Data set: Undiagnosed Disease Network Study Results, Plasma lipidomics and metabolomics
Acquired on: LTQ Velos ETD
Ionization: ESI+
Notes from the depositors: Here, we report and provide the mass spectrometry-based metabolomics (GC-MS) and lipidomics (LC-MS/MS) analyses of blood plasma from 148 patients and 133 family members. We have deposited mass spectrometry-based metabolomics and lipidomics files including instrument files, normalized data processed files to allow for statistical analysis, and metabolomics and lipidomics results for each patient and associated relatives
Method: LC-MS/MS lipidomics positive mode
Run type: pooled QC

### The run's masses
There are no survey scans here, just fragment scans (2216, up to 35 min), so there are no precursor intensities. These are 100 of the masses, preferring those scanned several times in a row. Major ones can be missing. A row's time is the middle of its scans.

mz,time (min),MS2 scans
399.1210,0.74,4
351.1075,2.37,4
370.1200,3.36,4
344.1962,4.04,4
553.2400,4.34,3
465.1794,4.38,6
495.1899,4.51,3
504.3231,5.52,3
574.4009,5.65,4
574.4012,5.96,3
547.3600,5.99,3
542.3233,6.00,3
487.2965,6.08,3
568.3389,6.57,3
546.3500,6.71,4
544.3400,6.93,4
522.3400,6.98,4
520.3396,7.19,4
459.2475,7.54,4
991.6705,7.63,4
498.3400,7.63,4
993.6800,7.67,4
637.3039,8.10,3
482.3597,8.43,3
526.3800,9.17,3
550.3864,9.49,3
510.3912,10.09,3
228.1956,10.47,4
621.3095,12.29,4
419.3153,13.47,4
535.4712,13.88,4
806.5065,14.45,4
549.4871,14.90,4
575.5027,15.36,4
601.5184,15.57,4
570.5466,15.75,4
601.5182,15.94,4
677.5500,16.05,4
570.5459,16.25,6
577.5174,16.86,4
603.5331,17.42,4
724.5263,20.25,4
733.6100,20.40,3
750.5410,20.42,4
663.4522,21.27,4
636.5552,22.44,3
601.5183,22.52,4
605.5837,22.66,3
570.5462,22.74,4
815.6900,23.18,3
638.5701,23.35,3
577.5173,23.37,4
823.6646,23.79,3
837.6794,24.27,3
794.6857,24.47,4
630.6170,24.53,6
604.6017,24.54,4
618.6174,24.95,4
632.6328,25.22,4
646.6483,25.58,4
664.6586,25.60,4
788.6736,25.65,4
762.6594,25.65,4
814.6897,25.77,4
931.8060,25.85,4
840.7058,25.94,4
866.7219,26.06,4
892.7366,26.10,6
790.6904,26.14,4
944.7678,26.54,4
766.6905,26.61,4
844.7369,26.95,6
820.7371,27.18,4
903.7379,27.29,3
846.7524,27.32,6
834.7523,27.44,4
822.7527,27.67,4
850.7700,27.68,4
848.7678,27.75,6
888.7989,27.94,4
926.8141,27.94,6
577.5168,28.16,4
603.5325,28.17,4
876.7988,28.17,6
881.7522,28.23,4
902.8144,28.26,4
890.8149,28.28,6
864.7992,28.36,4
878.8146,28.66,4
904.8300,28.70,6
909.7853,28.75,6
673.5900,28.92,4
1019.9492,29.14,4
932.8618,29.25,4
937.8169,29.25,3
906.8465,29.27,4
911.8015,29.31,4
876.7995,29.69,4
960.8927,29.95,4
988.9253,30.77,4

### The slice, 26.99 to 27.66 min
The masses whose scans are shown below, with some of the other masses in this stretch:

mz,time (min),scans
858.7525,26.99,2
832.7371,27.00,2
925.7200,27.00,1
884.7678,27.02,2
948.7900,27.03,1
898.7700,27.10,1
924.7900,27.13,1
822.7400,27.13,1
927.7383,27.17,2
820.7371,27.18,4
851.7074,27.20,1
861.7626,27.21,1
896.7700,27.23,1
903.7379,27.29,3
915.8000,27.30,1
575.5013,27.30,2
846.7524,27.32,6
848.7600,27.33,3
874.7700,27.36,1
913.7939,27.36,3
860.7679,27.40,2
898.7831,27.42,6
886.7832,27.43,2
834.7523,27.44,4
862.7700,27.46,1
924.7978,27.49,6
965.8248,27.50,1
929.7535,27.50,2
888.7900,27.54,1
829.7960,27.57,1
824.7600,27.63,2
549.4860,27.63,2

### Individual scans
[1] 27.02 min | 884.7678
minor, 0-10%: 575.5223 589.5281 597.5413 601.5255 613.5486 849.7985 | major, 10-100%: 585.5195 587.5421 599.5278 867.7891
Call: Tentative composition C56H102NO6+. This scan alone may not settle the call.

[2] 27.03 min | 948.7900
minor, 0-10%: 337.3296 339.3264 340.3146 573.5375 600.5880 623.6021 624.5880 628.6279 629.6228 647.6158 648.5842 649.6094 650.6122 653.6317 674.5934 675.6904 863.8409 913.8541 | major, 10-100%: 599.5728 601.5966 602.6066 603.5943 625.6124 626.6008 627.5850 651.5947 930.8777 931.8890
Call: Tentative composition C61H104NO6+. What was isolated is the M+2 isotope of that ion.

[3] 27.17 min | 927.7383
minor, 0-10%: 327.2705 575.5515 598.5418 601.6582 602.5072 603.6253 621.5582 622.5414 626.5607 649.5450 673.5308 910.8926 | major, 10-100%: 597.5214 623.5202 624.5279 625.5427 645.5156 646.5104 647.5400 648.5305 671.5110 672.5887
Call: Ion C59H100NaO6+, likely [M+Na]+ of C59H100O6; structure open. Confidence 0.87. Class: Glycerolipids. This scan alone may not settle the call.
Peaks: m/z 623.5202 C36H72NaO6+ | m/z 647.5400 C44H71O3+

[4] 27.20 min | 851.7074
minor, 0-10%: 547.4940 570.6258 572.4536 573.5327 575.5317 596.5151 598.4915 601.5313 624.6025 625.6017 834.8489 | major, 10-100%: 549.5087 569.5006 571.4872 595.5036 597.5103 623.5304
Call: Tentative composition C55H95O6+. This scan alone may not settle the call.

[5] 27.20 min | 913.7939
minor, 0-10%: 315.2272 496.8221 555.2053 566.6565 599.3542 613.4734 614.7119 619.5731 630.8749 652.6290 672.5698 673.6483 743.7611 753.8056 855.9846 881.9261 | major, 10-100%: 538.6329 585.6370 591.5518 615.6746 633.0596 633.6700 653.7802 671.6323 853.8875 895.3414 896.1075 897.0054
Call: Tentative composition C57H105N2O6+. Another ion of the same compound would help confirm this.

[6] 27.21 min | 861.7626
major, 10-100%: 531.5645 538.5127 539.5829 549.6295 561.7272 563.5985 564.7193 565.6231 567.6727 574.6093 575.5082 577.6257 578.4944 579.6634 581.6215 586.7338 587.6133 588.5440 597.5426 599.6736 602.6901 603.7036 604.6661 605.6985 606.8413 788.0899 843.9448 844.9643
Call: Tentative composition C53H101N2O6+. Another ion of the same compound would help confirm this.

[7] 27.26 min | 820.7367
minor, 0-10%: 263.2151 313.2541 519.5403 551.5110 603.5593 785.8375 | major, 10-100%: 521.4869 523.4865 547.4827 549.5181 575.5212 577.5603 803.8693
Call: Ion formula C51H98NO6+; adduct and structure open. This scan alone may not settle the call. Much of the strong signal is not assigned to this ion.

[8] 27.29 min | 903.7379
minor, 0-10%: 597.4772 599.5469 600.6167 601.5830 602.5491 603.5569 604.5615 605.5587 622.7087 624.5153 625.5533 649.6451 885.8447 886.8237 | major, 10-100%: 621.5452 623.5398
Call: Ion C57H100NaO6+, likely [M+Na]+ of C57H100O6; structure open. Confidence 0.89. Class: Glycerolipids. This scan alone may not settle the call.
Peaks: m/z 621.5452 C39H73O5+ | m/z 623.5398 C42H71O3+

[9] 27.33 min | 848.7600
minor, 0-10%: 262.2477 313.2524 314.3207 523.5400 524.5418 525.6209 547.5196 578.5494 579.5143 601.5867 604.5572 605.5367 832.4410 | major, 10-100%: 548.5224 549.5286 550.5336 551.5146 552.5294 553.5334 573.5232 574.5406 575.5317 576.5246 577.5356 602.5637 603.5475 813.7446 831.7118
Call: Ion formula C53H100NO6+; adduct and structure open. What was isolated is the M+2 isotope of that ion.

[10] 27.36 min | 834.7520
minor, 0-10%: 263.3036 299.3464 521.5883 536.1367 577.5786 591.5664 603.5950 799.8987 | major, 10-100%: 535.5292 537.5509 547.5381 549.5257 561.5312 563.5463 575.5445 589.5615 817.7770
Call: Tentative composition C52H100NO6+.

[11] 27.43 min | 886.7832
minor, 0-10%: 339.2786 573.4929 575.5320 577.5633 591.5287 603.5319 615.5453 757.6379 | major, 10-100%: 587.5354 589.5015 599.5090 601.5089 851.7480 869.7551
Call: Ion formula C56H104NO6+; adduct and structure open.

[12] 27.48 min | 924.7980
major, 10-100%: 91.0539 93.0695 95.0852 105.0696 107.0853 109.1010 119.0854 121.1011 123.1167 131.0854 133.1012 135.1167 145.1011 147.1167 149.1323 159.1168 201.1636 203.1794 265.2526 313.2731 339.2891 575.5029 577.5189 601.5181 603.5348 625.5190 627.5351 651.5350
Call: [M+NH4]+ of TG 56:6, C59H102O6 (rule-based lipid annotation). Only the total of carbons and double bonds is known.
Peaks: m/z 91.0539 C7H7+ | m/z 93.0695 C7H9+ | m/z 95.0852 C7H11+ | m/z 105.0696 C8H9+ | m/z 107.0853 C8H11+ | m/z 109.1010 C8H13+ | m/z 119.0854 C9H11+ | m/z 121.1011 C9H13+ | m/z 123.1167 C9H15+ | m/z 131.0854 C10H11+ | m/z 133.1012 C10H13+ | m/z 135.1167 C10H15+ | m/z 145.1011 C11H13+ | m/z 147.1167 C11H15+ | m/z 149.1323 C11H17+ | m/z 159.1168 C12H15+ | m/z 201.1636 C15H21+ | m/z 203.1794 C15H23+ | m/z 265.2526 C18H33O+ | m/z 313.2731 C19H37O3+ | m/z 339.2891 C21H39O3+ | m/z 575.5029 C37H67O4+ | m/z 577.5189 C37H69O4+ | m/z 601.5181 C39H69O4+ | m/z 603.5348 C39H71O4+ | m/z 625.5190 C41H69O4+ | m/z 627.5351 C41H71O4+ | m/z 651.5350 C43H71O4+

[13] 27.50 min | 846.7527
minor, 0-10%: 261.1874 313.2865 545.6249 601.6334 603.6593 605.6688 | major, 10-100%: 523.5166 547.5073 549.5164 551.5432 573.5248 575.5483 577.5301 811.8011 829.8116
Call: Tentative composition C53H100NO6+.

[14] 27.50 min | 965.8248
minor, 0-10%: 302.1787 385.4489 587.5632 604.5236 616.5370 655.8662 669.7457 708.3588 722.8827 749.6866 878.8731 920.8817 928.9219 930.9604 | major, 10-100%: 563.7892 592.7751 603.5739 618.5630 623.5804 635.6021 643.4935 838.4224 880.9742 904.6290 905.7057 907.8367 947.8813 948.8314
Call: Tentative composition C61H109N2O6+. Another ion of the same compound would help confirm this.

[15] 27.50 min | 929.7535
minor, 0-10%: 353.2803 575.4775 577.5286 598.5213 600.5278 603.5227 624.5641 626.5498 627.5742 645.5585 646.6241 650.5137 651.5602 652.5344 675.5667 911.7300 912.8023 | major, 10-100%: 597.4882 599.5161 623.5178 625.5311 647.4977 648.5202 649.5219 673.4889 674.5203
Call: Comes out with scan 12, and together they fit one molecule, C59H102O6, as [M+NH4]+ there and [M+Na]+ here. The ion is then C59H102NaO6+.

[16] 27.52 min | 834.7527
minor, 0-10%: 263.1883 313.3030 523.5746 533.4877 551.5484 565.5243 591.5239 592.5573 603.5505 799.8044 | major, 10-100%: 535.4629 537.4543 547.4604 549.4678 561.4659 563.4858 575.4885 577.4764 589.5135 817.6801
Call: Ion formula C52H100NO6+; adduct and structure open. This scan alone may not settle the call.

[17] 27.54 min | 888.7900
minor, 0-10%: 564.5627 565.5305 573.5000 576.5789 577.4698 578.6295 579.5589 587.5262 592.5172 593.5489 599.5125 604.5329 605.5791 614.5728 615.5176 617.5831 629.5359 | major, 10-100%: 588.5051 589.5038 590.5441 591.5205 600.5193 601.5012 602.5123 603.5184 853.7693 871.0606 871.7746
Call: Ion formula C56H104NO6+; adduct and structure open. What was isolated is the M+2 isotope of that ion.

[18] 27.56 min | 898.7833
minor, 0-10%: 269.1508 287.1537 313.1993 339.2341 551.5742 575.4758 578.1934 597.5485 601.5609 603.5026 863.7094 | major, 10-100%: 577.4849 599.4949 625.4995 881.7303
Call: Ion formula C57H104NO6+; adduct and structure open. This scan alone may not settle the call.

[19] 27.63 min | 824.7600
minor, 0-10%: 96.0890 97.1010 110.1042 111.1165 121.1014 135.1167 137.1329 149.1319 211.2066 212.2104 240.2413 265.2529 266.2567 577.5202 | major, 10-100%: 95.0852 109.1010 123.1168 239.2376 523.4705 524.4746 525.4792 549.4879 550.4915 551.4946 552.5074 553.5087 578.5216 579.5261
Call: Ion formula C51H100NO6+; adduct and structure open. What was isolated is the M+2 isotope of that ion.

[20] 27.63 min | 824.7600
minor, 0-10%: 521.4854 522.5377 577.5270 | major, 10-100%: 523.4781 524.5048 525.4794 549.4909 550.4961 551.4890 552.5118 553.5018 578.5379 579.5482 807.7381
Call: Ion formula C51H100NO6+; adduct and structure open. Confidence 0.95. Class: Glycerolipids. What was isolated is the M+2 isotope of that ion.

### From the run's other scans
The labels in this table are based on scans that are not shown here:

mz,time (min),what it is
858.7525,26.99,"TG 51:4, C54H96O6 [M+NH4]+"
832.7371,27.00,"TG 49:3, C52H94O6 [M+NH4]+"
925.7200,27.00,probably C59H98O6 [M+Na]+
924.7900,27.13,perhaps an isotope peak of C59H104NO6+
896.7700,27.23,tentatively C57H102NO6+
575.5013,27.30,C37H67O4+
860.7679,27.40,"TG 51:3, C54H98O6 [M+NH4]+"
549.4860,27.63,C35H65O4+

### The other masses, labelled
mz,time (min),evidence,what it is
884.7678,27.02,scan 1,tentatively C56H102NO6+
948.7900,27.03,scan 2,perhaps an isotope peak of C61H104NO6+
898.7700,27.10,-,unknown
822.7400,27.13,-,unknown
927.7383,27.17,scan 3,probably C59H100O6 [M+Na]+
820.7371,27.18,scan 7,probably C51H98NO6+ (the spectrum may be mixed)
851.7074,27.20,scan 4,tentatively C55H95O6+
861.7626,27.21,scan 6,tentatively C53H101N2O6+
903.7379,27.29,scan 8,probably C57H100O6 [M+Na]+
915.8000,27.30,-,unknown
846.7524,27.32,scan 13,tentatively C53H100NO6+
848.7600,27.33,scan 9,perhaps an isotope peak of C53H100NO6+
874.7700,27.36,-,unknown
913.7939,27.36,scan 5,tentatively C57H105N2O6+
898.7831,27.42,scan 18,probably C57H104NO6+
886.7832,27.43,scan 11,probably C56H104NO6+
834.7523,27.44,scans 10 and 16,tentatively C52H100NO6+
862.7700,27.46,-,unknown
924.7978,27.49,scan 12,"TG 56:6, C59H102O6 [M+NH4]+"
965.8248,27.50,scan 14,tentatively C61H109N2O6+
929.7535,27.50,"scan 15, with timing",probably [M+Na]+ of the molecule that gives 924.7978 (TG 56:6)
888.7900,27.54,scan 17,perhaps an isotope peak of C56H104NO6+
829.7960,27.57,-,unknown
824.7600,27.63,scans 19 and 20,perhaps an isotope peak of C51H100NO6+

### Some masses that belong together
- At 27.49 min, 2 masses probably come from one molecule, TG 56:6 (C59H102O6): 924.7978 [M+NH4]+ and 929.7535 [M+Na]+.